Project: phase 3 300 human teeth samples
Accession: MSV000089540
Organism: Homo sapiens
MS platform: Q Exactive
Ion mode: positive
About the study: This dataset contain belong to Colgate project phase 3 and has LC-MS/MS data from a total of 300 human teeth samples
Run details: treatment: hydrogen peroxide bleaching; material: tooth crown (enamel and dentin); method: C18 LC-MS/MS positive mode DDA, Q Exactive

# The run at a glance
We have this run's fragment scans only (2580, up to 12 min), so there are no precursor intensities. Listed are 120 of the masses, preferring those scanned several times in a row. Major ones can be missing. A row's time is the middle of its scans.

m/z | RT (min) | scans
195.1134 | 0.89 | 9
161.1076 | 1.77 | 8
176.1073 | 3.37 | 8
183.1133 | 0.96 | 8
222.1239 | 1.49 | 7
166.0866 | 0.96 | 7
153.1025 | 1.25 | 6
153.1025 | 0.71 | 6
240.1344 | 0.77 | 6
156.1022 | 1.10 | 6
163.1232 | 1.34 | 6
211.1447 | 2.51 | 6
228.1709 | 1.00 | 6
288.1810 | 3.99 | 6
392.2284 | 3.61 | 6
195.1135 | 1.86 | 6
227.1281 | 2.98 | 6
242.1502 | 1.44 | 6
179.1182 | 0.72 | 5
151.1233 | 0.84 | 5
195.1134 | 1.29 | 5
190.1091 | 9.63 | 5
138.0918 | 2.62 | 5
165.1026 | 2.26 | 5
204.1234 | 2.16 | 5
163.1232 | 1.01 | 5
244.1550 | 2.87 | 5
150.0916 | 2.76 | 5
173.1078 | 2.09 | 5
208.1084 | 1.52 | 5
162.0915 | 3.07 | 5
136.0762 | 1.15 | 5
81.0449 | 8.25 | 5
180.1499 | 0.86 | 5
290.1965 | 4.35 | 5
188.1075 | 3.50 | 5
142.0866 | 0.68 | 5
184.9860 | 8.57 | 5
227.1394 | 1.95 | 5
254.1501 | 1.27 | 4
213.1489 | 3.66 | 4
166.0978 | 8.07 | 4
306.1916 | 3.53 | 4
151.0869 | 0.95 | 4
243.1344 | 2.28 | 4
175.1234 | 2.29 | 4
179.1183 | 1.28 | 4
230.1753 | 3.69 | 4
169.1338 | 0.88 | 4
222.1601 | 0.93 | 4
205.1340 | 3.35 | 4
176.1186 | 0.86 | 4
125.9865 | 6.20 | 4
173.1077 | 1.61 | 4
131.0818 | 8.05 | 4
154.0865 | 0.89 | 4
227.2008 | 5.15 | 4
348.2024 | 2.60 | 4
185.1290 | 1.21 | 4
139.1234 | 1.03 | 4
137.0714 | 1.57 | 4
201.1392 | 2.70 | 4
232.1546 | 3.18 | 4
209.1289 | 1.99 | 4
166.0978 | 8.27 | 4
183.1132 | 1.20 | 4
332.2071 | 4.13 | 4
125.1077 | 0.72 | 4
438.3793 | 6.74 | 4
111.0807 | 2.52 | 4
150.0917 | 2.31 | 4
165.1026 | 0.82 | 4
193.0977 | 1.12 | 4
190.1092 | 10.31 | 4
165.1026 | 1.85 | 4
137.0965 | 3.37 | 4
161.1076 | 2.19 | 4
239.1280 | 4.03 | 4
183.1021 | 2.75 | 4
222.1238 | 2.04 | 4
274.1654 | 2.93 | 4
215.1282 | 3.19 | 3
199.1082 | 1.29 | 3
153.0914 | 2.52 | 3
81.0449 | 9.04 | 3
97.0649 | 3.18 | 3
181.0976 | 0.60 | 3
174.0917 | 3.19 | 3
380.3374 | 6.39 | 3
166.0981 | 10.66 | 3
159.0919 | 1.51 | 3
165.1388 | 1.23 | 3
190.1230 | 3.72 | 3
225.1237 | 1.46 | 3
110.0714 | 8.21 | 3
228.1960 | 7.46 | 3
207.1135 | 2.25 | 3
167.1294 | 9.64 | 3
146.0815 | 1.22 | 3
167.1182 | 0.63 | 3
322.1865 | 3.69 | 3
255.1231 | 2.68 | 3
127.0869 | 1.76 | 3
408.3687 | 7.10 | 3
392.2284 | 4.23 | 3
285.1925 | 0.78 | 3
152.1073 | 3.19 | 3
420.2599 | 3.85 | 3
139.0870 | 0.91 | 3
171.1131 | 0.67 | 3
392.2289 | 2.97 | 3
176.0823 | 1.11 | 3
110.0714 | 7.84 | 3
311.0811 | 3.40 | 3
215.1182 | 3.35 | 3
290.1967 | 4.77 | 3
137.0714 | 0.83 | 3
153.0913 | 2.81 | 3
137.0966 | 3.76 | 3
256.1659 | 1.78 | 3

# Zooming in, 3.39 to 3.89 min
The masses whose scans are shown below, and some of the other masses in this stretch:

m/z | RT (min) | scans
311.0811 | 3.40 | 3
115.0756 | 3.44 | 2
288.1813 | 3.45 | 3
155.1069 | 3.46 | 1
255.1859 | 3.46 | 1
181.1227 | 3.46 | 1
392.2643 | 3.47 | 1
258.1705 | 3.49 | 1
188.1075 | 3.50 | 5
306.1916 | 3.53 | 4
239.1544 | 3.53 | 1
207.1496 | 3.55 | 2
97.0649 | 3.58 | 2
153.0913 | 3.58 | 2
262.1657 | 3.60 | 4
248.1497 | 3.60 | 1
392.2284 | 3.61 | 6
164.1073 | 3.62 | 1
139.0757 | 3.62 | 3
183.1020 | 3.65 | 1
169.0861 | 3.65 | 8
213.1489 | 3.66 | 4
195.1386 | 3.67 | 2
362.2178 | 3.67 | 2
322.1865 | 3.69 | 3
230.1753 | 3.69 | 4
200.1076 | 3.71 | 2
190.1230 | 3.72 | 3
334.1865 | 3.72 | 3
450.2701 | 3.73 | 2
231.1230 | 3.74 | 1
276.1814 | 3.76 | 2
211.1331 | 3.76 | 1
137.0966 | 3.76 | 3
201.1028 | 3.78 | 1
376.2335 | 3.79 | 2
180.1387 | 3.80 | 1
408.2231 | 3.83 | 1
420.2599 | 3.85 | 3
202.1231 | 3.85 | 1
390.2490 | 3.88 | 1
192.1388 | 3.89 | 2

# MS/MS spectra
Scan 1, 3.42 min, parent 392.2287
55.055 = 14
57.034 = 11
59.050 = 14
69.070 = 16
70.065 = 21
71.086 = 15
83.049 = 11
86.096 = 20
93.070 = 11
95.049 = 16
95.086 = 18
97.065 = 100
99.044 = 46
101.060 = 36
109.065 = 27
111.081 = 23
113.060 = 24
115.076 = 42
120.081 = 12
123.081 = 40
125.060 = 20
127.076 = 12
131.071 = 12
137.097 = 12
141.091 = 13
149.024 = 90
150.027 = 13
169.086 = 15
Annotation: The ion is C18H34NO8+. Confidence 0.99.
Peak formulas, by exact mass:
  55.055: C4H7+
  57.034: C3H5O+
  59.050: C3H7O+
  69.070: C5H9+
  71.086: C5H11+
  83.049: C5H7O+
  93.070: C7H9+
  95.049: C6H7O+
  95.086: C7H11+
  97.065: C6H9O+
  99.044: C5H7O2+
  101.060: C5H9O2+
  109.065: C7H9O+
  111.081: C7H11O+
  113.060: C6H9O2+
  115.076: C6H11O2+
  125.060: C7H9O2+
  127.076: C7H11O2+
  131.071: C6H11O3+
  137.097: C9H13O+
  141.091: C8H13O2+
  149.024: C8H5O3+
  169.086: C9H13O3+

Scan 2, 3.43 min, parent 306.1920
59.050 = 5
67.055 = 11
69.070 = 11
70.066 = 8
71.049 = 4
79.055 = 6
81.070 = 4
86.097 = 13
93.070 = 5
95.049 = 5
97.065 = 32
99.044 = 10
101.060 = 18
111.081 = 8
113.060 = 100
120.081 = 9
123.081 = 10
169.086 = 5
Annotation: Likely formula C14H24O6 ([M+NH4]+, ion C14H28NO6+). Confidence 0.95.
Peak formulas, by exact mass:
  59.050: C3H7O+
  67.055: C5H7+
  69.070: C5H9+
  71.049: C4H7O+
  79.055: C6H7+
  81.070: C6H9+
  93.070: C7H9+
  95.049: C6H7O+
  97.065: C6H9O+
  99.044: C5H7O2+
  101.060: C5H9O2+
  111.081: C7H11O+
  113.060: C6H9O2+

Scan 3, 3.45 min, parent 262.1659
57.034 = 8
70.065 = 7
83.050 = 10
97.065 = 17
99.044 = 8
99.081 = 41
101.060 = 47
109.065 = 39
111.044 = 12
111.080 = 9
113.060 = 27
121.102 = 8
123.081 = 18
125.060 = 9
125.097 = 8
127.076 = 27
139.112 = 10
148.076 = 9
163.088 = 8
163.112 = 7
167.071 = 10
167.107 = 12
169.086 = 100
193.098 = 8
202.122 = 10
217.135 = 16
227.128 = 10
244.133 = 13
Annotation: Likely formula C12H20O5 ([M+NH4]+, ion C12H24NO5+). Confidence 0.93.
Peak formulas, by exact mass:
  57.034: C3H5O+
  83.050: C5H7O+
  97.065: C6H9O+
  99.044: C5H7O2+
  99.081: C6H11O+
  101.060: C5H9O2+
  109.065: C7H9O+
  111.044: C6H7O2+
  111.080: C7H11O+
  113.060: C6H9O2+
  121.102: C9H13+
  125.060: C7H9O2+
  125.097: C8H13O+
  127.076: C7H11O2+
  139.112: C9H15O+
  163.112: C11H15O+
  167.071: C9H11O3+
  167.107: C10H15O2+
  169.086: C9H13O3+
  227.128: C12H19O4+

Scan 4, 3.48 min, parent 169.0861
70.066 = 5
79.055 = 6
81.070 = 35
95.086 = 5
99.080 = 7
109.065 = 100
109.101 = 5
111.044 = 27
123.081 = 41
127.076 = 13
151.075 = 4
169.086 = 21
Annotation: The ion is C9H13O3+. Confidence 1.00.
Peak formulas, by exact mass:
  79.055: C6H7+
  81.070: C6H9+
  95.086: C7H11+
  99.080: C6H11O+
  109.065: C7H9O+
  111.044: C6H7O2+
  127.076: C7H11O2+
  151.075: C9H11O2+
  169.086: precursor

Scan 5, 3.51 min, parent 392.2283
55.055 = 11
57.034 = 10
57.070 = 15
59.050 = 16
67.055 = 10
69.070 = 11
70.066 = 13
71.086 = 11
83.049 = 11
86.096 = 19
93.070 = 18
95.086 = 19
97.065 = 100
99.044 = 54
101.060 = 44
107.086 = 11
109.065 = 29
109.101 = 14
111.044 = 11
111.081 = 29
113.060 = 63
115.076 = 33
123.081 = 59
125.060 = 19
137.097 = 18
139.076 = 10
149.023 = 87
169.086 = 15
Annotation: Likely formula C18H30O8 ([M+NH4]+, ion C18H34NO8+). Confidence 0.95.
Peak formulas, by exact mass:
  55.055: C4H7+
  57.034: C3H5O+
  57.070: C4H9+
  59.050: C3H7O+
  67.055: C5H7+
  69.070: C5H9+
  71.086: C5H11+
  83.049: C5H7O+
  93.070: C7H9+
  95.086: C7H11+
  97.065: C6H9O+
  99.044: C5H7O2+
  101.060: C5H9O2+
  107.086: C8H11+
  109.065: C7H9O+
  109.101: C8H13+
  111.044: C6H7O2+
  111.081: C7H11O+
  113.060: C6H9O2+
  115.076: C6H11O2+
  125.060: C7H9O2+
  137.097: C9H13O+
  139.076: C8H11O2+
  149.023: C8H5O3+
  169.086: C9H13O3+

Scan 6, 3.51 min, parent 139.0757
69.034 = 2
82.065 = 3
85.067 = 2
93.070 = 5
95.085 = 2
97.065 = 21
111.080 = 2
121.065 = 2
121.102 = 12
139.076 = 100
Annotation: The ion is C8H11O2+. Confidence 1.00.
Chance of each structure for C8H10O2 [M+H]+:
  2-Acetyl-3,5-dimethylfuran, CC(=O)c1oc(C)cc1C (9%)
  3-Acetyl-2,5-dimethylfuran, CC(=O)c1cc(C)oc1C (7%)
  1-(4,5-dimethylfuran-2-yl)ethanone, CC(=O)c1cc(C)c(C)o1 (4%)
  [(E)-hex-2-en-4-ynyl] acetate, CC#CC=CCOC(C)=O (3%)
  other (77%)
Peak formulas, by exact mass:
  69.034: C4H5O+
  93.070: C7H9+
  95.085: C7H11+
  97.065: C6H9O+
  111.080: C7H11O+
  121.065: C8H9O+
  139.076: precursor

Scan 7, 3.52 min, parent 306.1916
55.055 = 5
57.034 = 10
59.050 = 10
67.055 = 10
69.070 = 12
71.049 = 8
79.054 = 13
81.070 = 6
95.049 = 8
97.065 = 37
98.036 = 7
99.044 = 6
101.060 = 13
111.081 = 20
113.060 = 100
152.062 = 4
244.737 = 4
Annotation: The ion is C14H28NO6+. Confidence 0.99.
Peak formulas, by exact mass:
  55.055: C4H7+
  57.034: C3H5O+
  59.050: C3H7O+
  67.055: C5H7+
  69.070: C5H9+
  71.049: C4H7O+
  79.054: C6H7+
  81.070: C6H9+
  95.049: C6H7O+
  97.065: C6H9O+
  99.044: C5H7O2+
  101.060: C5H9O2+
  111.081: C7H11O+
  113.060: C6H9O2+

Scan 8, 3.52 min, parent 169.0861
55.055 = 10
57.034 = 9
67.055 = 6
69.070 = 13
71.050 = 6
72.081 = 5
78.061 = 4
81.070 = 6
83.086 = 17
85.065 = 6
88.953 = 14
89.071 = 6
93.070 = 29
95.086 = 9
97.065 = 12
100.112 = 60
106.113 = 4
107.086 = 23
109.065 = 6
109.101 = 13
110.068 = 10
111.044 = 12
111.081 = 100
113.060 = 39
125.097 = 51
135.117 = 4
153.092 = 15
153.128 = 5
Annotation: The ion is C9H13O3+. Confidence 1.00.
Peak formulas, by exact mass:
  55.055: C4H7+
  57.034: C3H5O+
  67.055: C5H7+
  69.070: C5H9+
  71.050: C4H7O+
  81.070: C6H9+
  83.086: C6H11+
  85.065: C5H9O+
  93.070: C7H9+
  95.086: C7H11+
  97.065: C6H9O+
  107.086: C8H11+
  109.065: C7H9O+
  111.044: C6H7O2+
  111.081: C7H11O+
  113.060: C6H9O2+
  125.097: C8H13O+

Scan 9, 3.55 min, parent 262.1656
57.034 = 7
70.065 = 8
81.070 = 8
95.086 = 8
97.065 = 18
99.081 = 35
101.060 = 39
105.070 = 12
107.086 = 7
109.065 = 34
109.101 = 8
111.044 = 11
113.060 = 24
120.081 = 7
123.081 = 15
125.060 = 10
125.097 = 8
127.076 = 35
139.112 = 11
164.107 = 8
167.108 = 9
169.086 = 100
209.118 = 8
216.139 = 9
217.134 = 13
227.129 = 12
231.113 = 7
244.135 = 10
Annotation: Likely formula C12H20O5 ([M+NH4]+, ion C12H24NO5+). Confidence 0.93.
Peak formulas, by exact mass:
  57.034: C3H5O+
  81.070: C6H9+
  95.086: C7H11+
  97.065: C6H9O+
  99.081: C6H11O+
  101.060: C5H9O2+
  105.070: C8H9+
  107.086: C8H11+
  109.065: C7H9O+
  109.101: C8H13+
  111.044: C6H7O2+
  113.060: C6H9O2+
  125.060: C7H9O2+
  125.097: C8H13O+
  127.076: C7H11O2+
  139.112: C9H15O+
  164.107: C10H14NO+
  167.108: C10H15O2+
  169.086: C9H13O3+
  209.118: C12H17O3+
  227.129: C12H19O4+

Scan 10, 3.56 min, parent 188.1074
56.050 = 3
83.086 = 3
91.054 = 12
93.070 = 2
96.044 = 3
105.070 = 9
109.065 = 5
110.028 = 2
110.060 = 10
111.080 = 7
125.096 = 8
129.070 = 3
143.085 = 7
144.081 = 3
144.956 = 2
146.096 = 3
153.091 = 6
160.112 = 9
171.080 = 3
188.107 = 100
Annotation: The ion is C12H14NO+. Confidence 1.00.
Peak formulas, by exact mass:
  56.050: C3H6N+
  83.086: C6H11+
  91.054: C7H7+
  93.070: C7H9+
  96.044: C5H6NO+
  105.070: C8H9+
  109.065: C7H9O+
  110.060: C6H8NO+
  111.080: C7H11O+
  129.070: C10H9+
  143.085: C11H11+
  144.081: C10H10N+
  146.096: C10H12N+
  160.112: C11H14N+
  171.080: C12H11O+
  188.107: precursor

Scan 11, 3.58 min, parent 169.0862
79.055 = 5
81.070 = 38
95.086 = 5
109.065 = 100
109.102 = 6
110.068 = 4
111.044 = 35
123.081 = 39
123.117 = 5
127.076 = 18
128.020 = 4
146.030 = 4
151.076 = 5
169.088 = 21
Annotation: The ion is C9H13O3+. Confidence 1.00.
Peak formulas, by exact mass:
  79.055: C6H7+
  81.070: C6H9+
  95.086: C7H11+
  109.065: C7H9O+
  111.044: C6H7O2+
  127.076: C7H11O2+
  151.076: C9H11O2+
  169.088: precursor

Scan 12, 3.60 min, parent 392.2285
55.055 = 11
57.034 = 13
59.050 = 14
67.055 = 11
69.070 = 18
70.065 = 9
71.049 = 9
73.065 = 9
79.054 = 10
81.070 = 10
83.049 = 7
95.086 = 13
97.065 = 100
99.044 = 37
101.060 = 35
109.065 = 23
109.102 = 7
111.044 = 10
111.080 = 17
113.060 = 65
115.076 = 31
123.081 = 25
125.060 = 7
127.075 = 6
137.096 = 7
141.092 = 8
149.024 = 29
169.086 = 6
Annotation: The ion is C18H34NO8+. Confidence 0.98.
Peak formulas, by exact mass:
  55.055: C4H7+
  57.034: C3H5O+
  59.050: C3H7O+
  67.055: C5H7+
  69.070: C5H9+
  71.049: C4H7O+
  73.065: C4H9O+
  79.054: C6H7+
  81.070: C6H9+
  83.049: C5H7O+
  95.086: C7H11+
  97.065: C6H9O+
  99.044: C5H7O2+
  101.060: C5H9O2+
  109.065: C7H9O+
  109.102: C8H13+
  111.044: C6H7O2+
  111.080: C7H11O+
  113.060: C6H9O2+
  115.076: C6H11O2+
  125.060: C7H9O2+
  127.075: C7H11O2+
  137.096: C9H13O+
  141.092: C8H13O2+
  149.024: C8H5O3+
  169.086: C9H13O3+

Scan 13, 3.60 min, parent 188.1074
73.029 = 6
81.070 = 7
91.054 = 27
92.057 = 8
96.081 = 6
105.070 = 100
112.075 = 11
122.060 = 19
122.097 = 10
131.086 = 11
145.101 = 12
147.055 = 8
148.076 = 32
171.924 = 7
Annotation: The ion is C12H14NO+. Confidence 0.98.
Peak formulas, by exact mass:
  81.070: C6H9+
  91.054: C7H7+
  96.081: C6H10N+
  105.070: C8H9+
  112.075: C6H10NO+
  122.060: C7H8NO+
  122.097: C8H12N+
  131.086: C10H11+
  145.101: C11H13+
  148.076: C9H10NO+

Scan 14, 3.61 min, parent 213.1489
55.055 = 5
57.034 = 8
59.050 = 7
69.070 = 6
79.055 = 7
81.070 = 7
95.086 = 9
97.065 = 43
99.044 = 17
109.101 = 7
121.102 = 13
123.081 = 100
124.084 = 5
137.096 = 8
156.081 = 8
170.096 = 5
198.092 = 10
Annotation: The ion is C12H21O3+. Confidence 1.00.
Peak formulas, by exact mass:
  55.055: C4H7+
  57.034: C3H5O+
  59.050: C3H7O+
  69.070: C5H9+
  79.055: C6H7+
  81.070: C6H9+
  95.086: C7H11+
  97.065: C6H9O+
  99.044: C5H7O2+
  109.101: C8H13+
  121.102: C9H13+
  137.096: C9H13O+

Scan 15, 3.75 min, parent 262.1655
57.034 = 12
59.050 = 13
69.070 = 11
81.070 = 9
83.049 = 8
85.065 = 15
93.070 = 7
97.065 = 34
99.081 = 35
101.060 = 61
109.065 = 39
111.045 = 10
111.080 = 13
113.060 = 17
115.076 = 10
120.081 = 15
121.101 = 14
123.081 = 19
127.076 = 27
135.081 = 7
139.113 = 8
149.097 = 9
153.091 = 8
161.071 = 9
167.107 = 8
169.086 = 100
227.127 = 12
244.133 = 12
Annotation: Likely formula C12H20O5 ([M+NH4]+, ion C12H24NO5+). Confidence 0.94.
Peak formulas, by exact mass:
  57.034: C3H5O+
  59.050: C3H7O+
  69.070: C5H9+
  81.070: C6H9+
  83.049: C5H7O+
  85.065: C5H9O+
  93.070: C7H9+
  97.065: C6H9O+
  99.081: C6H11O+
  101.060: C5H9O2+
  109.065: C7H9O+
  111.045: C6H7O2+
  111.080: C7H11O+
  113.060: C6H9O2+
  115.076: C6H11O2+
  121.101: C9H13+
  127.076: C7H11O2+
  135.081: C9H11O+
  139.113: C9H15O+
  149.097: C10H13O+
  153.091: C9H13O2+
  167.107: C10H15O2+
  169.086: C9H13O3+

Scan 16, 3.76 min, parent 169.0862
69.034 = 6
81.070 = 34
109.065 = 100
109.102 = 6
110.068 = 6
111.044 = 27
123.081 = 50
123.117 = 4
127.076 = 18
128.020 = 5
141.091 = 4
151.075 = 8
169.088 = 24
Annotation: The ion is C9H13O3+. Confidence 1.00.
Peak formulas, by exact mass:
  69.034: C4H5O+
  81.070: C6H9+
  109.065: C7H9O+
  111.044: C6H7O2+
  127.076: C7H11O2+
  141.091: C8H13O2+
  151.075: C9H11O2+
  169.088: precursor

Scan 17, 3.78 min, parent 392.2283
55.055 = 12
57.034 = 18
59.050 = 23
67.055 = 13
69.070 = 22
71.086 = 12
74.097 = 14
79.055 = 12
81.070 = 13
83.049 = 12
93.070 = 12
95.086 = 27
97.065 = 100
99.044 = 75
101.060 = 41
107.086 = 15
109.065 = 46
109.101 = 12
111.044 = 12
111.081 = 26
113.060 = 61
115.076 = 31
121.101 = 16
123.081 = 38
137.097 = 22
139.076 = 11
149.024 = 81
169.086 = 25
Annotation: Ion formula probably C18H34NO8+. Confidence 0.82.
Peak formulas, by exact mass:
  55.055: C4H7+
  57.034: C3H5O+
  59.050: C3H7O+
  67.055: C5H7+
  69.070: C5H9+
  71.086: C5H11+
  74.097: C4H12N+
  79.055: C6H7+
  81.070: C6H9+
  83.049: C5H7O+
  93.070: C7H9+
  95.086: C7H11+
  97.065: C6H9O+
  99.044: C5H7O2+
  101.060: C5H9O2+
  107.086: C8H11+
  109.065: C7H9O+
  109.101: C8H13+
  111.044: C6H7O2+
  111.081: C7H11O+
  113.060: C6H9O2+
  115.076: C6H11O2+
  121.101: C9H13+
  137.097: C9H13O+
  139.076: C8H11O2+
  149.024: C8H5O3+
  169.086: C9H13O3+

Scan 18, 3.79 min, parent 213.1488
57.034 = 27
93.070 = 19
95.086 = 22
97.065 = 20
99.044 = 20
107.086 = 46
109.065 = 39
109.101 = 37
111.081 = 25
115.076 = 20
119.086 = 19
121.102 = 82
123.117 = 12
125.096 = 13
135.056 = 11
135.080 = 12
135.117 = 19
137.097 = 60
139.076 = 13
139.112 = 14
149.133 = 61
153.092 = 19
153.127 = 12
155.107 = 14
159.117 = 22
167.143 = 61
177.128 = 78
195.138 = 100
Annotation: Likely formula C12H20O3 ([M+H]+, ion C12H21O3+). Confidence 0.90.
Peak formulas, by exact mass:
  57.034: C3H5O+
  93.070: C7H9+
  95.086: C7H11+
  97.065: C6H9O+
  99.044: C5H7O2+
  107.086: C8H11+
  109.065: C7H9O+
  109.101: C8H13+
  111.081: C7H11O+
  115.076: C6H11O2+
  119.086: C9H11+
  121.102: C9H13+
  123.117: C9H15+
  125.096: C8H13O+
  135.080: C9H11O+
  135.117: C10H15+
  137.097: C9H13O+
  139.076: C8H11O2+
  139.112: C9H15O+
  149.133: C11H17+
  153.092: C9H13O2+
  153.127: C10H17O+
  155.107: C9H15O2+
  159.117: C12H15+
  167.143: C11H19O+
  177.128: C12H17O+
  195.138: C12H19O2+

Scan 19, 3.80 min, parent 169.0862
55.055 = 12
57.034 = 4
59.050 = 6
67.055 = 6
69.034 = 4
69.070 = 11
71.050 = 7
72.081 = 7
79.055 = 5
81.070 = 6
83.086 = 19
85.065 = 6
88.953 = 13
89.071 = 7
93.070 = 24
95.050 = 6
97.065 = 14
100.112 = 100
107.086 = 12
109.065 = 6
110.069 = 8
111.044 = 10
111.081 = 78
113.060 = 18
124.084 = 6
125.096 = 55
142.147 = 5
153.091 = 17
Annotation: The ion is C9H13O3+. Confidence 1.00.
Peak formulas, by exact mass:
  55.055: C4H7+
  57.034: C3H5O+
  59.050: C3H7O+
  67.055: C5H7+
  69.034: C4H5O+
  69.070: C5H9+
  71.050: C4H7O+
  79.055: C6H7+
  81.070: C6H9+
  83.086: C6H11+
  85.065: C5H9O+
  93.070: C7H9+
  95.050: C6H7O+
  97.065: C6H9O+
  107.086: C8H11+
  109.065: C7H9O+
  111.044: C6H7O2+
  111.081: C7H11O+
  113.060: C6H9O2+
  125.096: C8H13O+

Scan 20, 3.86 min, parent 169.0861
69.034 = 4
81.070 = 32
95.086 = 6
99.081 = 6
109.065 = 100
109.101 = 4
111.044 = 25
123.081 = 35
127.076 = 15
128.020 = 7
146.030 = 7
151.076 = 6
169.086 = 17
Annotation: The ion is C9H13O3+. Confidence 1.00.
Peak formulas, by exact mass:
  69.034: C4H5O+
  81.070: C6H9+
  95.086: C7H11+
  99.081: C6H11O+
  109.065: C7H9O+
  111.044: C6H7O2+
  127.076: C7H11O2+
  151.076: C9H11O2+
  169.086: precursor

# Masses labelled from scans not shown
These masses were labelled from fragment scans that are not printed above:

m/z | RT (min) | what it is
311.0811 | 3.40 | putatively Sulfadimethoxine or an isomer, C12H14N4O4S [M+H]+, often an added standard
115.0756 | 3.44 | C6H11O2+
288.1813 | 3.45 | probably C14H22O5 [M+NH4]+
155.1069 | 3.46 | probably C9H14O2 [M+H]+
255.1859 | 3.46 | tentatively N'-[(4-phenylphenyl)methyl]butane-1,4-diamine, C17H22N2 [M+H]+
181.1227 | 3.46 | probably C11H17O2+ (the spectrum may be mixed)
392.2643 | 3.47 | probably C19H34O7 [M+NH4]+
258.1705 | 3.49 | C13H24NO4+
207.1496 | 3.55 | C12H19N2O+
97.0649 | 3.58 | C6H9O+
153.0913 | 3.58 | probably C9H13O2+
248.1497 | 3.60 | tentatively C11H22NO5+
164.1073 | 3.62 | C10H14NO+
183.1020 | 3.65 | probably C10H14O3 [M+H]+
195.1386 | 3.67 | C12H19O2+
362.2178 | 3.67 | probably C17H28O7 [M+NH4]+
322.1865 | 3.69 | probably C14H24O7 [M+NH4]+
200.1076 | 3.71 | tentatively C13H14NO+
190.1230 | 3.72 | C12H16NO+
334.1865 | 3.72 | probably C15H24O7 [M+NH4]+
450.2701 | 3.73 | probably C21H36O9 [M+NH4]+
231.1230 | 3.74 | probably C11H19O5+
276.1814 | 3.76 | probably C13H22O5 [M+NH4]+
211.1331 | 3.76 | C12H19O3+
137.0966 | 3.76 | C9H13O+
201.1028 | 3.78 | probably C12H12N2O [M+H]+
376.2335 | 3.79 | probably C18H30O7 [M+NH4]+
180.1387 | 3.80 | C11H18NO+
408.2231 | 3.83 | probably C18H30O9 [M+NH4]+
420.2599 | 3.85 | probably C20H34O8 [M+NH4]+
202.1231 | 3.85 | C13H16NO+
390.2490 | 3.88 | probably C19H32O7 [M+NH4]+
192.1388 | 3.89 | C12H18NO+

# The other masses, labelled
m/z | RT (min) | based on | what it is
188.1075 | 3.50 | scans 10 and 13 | C12H14NO+
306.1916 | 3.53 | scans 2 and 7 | probably C14H24O6 [M+NH4]+
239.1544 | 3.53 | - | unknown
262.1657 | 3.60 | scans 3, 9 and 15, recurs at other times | probably C12H20O5 [M+NH4]+ (perhaps background, or a peak's tail)
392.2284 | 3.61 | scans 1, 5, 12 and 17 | probably C18H30O8 [M+NH4]+
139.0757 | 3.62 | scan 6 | C8H11O2+
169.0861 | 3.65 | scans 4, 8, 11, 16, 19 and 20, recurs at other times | C9H13O3+ (perhaps background, or a peak's tail)
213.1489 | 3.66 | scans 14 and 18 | probably C12H20O3 [M+H]+
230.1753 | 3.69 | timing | probably [M+NH4]+ of the molecule that gives 213.1489 (C12H20O3)

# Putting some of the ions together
- At 3.66 min, 2 masses probably come from one molecule, C12H20O3: 213.1489 [M+H]+ and 230.1753 [M+NH4]+.